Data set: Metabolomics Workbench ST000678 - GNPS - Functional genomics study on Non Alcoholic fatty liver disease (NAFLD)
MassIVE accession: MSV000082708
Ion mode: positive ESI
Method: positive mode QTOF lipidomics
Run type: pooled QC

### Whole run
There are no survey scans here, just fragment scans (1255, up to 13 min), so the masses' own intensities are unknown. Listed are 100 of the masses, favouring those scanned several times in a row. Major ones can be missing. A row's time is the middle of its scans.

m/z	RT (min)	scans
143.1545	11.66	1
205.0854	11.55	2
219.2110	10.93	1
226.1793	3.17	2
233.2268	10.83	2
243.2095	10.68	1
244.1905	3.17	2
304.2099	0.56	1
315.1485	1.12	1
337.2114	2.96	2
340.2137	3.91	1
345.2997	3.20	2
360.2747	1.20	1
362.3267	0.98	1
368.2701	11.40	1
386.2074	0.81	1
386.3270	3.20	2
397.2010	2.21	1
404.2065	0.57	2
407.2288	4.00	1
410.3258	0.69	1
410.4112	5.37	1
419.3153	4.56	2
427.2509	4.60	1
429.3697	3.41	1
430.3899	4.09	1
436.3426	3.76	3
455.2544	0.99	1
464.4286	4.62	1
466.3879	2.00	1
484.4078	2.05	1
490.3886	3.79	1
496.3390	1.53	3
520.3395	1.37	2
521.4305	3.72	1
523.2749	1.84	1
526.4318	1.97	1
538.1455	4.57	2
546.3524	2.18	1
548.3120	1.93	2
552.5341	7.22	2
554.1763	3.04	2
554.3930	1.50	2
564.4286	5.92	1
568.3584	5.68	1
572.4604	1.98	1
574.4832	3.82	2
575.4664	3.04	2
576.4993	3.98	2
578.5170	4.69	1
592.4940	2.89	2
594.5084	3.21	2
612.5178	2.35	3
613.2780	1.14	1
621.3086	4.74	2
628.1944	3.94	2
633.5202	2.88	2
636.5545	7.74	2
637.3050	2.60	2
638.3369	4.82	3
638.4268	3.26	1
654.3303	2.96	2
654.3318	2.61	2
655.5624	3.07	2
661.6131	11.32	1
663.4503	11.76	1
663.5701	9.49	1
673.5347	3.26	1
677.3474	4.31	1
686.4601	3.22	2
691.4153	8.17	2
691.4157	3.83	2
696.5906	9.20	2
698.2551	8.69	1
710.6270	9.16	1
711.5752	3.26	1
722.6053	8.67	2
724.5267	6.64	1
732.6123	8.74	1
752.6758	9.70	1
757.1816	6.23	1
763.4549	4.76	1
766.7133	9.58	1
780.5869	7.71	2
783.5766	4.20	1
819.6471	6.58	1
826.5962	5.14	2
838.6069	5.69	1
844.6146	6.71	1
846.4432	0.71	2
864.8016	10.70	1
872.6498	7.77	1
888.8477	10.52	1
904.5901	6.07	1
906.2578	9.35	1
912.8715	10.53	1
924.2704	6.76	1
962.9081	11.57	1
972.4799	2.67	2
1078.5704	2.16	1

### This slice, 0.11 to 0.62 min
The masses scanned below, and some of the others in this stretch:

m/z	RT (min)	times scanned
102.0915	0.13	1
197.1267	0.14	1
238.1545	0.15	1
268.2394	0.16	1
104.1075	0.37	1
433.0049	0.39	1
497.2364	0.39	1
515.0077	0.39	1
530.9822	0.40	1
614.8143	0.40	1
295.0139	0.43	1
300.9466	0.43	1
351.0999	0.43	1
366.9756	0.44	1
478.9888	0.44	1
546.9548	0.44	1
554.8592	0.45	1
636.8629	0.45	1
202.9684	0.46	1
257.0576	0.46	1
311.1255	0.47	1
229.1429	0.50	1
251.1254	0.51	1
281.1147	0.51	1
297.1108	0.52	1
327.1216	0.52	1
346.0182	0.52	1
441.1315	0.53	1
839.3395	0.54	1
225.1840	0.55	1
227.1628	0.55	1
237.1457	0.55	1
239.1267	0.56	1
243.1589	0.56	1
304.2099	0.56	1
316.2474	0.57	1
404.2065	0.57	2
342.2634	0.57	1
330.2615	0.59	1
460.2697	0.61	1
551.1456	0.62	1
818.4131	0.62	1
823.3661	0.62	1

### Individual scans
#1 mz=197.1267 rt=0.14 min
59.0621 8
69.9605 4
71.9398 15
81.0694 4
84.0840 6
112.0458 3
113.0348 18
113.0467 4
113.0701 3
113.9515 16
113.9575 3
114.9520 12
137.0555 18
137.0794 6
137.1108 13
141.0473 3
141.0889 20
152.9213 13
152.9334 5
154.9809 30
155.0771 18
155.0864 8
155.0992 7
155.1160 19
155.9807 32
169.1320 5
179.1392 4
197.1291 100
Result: Precursor loses CO to 169.1320, C2H2O to 155.1160. Fragments with one fitting formula: 113.0701 C5H9N2O+, 81.0694 C6H9+. No formula scored well. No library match.

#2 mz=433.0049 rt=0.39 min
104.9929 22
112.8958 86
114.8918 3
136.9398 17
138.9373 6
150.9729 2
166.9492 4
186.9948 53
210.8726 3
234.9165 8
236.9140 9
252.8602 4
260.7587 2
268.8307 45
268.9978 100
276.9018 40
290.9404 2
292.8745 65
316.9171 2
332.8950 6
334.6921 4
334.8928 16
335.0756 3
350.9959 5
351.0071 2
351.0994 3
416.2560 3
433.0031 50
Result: Reads as inorganic or metal-containing ion.

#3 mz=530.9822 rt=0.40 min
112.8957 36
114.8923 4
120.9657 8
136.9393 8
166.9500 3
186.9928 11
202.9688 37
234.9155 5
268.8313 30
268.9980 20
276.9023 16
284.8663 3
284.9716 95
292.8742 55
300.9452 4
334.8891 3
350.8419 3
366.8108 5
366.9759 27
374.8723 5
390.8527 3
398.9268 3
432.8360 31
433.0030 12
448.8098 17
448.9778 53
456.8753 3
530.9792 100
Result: Reads as inorganic or metal-containing ion.

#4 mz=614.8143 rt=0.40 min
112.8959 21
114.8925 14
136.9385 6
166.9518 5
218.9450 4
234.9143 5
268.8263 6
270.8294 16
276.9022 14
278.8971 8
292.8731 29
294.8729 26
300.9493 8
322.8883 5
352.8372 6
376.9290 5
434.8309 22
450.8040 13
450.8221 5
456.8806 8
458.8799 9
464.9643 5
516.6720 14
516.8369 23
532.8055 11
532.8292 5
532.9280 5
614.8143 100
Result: Reads as inorganic or metal-containing ion.

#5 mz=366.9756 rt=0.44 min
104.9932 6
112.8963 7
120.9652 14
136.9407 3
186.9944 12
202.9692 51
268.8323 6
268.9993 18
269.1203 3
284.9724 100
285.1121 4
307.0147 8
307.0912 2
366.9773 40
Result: Reads as inorganic or metal-containing ion.

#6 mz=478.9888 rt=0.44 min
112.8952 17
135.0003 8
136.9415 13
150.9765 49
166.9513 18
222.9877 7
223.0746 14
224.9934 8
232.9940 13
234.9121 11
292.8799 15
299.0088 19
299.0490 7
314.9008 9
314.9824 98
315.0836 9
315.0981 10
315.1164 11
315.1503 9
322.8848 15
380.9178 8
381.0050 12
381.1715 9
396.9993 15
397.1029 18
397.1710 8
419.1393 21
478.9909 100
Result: Fragment formulas: 299.0490 C15H9ClFN4+, 136.9415 CClFNaO3+. Ion formula probably C17H15BrClFN4NaO3+.

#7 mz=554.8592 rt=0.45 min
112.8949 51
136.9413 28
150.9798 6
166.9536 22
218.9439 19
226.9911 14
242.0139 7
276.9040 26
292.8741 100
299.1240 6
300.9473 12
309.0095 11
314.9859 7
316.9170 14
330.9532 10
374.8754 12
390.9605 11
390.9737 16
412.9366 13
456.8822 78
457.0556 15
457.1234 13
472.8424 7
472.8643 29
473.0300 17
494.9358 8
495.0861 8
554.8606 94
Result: Reads as inorganic or metal-containing ion.

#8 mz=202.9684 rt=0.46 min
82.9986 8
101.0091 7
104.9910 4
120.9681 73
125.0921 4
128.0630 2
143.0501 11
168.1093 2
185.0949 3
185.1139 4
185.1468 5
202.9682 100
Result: Likely salt cluster ion: C4H6O4Na2K+.

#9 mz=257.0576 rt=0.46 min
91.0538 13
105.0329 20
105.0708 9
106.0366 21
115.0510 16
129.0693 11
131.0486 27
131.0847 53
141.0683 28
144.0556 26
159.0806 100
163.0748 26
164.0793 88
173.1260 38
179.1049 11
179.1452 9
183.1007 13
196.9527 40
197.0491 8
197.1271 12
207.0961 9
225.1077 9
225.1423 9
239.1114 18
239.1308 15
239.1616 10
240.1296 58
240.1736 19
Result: Precursor loses H3PO4 to 159.0806. Fragments with one fitting formula: 131.0847 C10H11+, 129.0693 C10H9+, 105.0708 C8H9+, 91.0538 C7H7+. No formula scored well. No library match.

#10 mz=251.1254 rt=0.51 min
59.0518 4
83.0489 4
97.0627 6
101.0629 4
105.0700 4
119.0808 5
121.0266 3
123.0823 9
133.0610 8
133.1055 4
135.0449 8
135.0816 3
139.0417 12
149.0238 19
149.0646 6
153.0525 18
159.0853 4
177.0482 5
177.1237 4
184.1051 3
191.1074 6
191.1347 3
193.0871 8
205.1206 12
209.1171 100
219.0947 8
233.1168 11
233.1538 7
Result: Precursor loses CH2O2 to 205.1206. Ion formula probably C12H20NaO4+. A better scan would help confirm this.

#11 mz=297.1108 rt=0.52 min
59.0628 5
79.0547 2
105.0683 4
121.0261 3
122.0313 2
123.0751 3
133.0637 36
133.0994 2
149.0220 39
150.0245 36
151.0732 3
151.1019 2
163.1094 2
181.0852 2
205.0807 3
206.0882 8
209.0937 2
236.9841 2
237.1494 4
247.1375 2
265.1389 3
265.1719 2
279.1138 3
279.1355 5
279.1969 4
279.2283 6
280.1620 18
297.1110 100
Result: Fragments: 181.0852 C10H13O3+, 133.0637 C9H9O+, 79.0547 C6H7+. Ion formula probably C18H17O4+.

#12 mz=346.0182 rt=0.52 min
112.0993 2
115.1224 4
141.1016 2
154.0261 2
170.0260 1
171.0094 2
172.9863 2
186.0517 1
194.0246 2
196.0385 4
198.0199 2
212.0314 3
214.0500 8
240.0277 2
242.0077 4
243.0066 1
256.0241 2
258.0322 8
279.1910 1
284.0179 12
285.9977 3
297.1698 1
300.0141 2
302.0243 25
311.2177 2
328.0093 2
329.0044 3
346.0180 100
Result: Reads as metal adduct ion.

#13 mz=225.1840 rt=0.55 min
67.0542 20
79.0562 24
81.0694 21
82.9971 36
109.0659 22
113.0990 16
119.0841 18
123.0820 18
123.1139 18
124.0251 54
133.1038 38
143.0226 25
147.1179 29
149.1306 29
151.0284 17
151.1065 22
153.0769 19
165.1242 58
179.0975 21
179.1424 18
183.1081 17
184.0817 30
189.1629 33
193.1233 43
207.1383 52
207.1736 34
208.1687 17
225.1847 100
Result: Precursor loses H2O to 207.1736, 2 H2O to 189.1629, C2H6O to 179.1424. Peaks explained: 207.1736 C14H23O+, 189.1629 C14H21+, 179.1424 C12H19O+, 81.0694 C6H9+, 67.0542 C5H7+. Ion formula probably C14H25O2+.

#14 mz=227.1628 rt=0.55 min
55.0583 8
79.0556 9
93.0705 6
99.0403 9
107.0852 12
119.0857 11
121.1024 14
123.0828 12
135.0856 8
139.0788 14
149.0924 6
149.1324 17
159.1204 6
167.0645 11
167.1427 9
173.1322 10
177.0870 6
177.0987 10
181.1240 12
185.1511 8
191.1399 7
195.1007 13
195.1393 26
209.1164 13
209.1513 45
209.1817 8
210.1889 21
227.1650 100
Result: Precursor loses H2O to 209.1513, 3 H2O to 173.1322, C2H4O2 to 167.1427. The ion is C13H23O3+. A better scan would help confirm this.

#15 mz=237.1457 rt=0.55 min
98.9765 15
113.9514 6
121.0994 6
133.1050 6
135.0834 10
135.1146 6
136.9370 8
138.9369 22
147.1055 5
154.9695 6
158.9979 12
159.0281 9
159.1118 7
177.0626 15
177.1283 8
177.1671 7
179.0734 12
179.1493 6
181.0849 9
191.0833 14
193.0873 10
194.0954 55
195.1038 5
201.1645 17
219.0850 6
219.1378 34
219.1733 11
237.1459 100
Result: Ion formula probably C12H22NaO3+.

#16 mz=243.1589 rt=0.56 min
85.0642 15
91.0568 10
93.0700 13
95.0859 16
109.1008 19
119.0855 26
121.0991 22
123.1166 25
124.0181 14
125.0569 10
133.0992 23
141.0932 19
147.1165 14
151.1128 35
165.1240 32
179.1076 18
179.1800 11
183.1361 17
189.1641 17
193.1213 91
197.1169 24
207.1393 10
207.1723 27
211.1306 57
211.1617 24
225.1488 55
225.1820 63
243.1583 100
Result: Precursor loses H2O to 225.1488, C2H6O to 197.1169. Fragments: 225.1488 C13H21O3+, 197.1169 C11H17O3+, 193.1213 C12H17O2+, 123.1166 C9H15+, 119.0855 C9H11+, 109.1008 C8H13+. The ion is C13H23O4+.

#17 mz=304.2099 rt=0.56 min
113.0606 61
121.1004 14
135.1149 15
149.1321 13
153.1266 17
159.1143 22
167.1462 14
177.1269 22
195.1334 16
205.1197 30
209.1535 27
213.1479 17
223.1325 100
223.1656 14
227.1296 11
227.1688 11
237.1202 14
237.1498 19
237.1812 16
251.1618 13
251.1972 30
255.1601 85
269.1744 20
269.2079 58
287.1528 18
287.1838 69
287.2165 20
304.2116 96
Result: Precursor loses NH3 to 287.1838, C3H9NO2 to 213.1479. Fragments with one fitting formula: 149.1321 C11H17+, 121.1004 C9H13+. Tentative formulas, best first: C15H30NO5+ 0.39. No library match.

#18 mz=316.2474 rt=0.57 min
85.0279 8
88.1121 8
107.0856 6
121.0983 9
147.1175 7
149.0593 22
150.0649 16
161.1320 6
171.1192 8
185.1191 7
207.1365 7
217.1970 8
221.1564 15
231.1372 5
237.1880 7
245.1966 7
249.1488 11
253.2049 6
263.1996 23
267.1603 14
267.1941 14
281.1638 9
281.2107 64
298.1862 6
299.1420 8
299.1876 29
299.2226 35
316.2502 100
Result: Precursor loses H2O + NH3 to 281.2107. Peaks explained: 299.2226 C17H31O4+, 281.2107 C17H29O3+, 267.1941 C16H27O3+, 263.1996 C17H27O2+, 149.0593 C9H9O2+, 88.1121 C5H14N+. Ion formula probably C17H34NO4+.

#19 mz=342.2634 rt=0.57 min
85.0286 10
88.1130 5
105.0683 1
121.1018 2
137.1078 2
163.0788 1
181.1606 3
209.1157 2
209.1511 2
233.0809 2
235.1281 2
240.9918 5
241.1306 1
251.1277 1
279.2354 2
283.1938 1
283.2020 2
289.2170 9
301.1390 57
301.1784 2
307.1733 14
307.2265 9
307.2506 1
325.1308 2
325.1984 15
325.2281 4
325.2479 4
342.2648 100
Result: Precursor loses H2O + NH3 to 307.2265. Fragments with one fitting formula: 88.1130 C5H14N+, 85.0286 C4H5O2+. No formula scored well. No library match.

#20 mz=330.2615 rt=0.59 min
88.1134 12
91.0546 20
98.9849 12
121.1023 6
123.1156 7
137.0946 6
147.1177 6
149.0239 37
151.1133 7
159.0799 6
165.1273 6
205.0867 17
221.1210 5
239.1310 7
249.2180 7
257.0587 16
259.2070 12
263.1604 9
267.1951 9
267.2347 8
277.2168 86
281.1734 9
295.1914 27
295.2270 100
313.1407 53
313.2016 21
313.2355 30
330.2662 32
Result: Precursor loses NH3 to 313.2355. Fragments with one fitting formula: 91.0546 C7H7+. Commonly read as 91.0546 (benzyl or tropylium), though other structures fit. No formula scored well. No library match.

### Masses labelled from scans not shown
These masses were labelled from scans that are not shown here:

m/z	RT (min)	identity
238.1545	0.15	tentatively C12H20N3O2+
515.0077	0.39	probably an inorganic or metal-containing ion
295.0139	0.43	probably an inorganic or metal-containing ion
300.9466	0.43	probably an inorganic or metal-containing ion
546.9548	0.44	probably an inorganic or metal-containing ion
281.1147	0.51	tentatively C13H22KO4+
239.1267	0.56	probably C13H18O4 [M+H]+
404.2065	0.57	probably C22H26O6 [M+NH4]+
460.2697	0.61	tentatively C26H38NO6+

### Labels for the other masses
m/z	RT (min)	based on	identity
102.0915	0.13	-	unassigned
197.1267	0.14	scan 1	unassigned
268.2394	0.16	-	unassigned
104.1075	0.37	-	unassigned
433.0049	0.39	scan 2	probably an inorganic or metal-containing ion
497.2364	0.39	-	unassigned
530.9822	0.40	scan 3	probably an inorganic or metal-containing ion
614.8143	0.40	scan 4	probably an inorganic or metal-containing ion
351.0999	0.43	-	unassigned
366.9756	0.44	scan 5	probably an inorganic or metal-containing ion
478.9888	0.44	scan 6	tentatively C17H15BrClFN4NaO3+
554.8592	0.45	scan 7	probably an inorganic or metal-containing ion
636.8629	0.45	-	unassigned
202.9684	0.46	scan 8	probably a salt cluster ion
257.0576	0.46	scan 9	unassigned
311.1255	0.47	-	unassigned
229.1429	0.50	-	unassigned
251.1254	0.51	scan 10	tentatively C12H20NaO4+
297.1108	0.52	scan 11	tentatively C18H17O4+
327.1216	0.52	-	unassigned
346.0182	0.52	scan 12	probably a metal adduct ion
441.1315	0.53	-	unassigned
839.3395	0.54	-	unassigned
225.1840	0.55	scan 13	tentatively C14H25O2+
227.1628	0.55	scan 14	probably C13H23O3+
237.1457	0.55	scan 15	tentatively C12H22NaO3+
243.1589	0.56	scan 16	probably C13H23O4+
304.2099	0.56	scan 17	unassigned
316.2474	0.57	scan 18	tentatively C17H34NO4+
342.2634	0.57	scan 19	unassigned
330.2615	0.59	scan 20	unassigned
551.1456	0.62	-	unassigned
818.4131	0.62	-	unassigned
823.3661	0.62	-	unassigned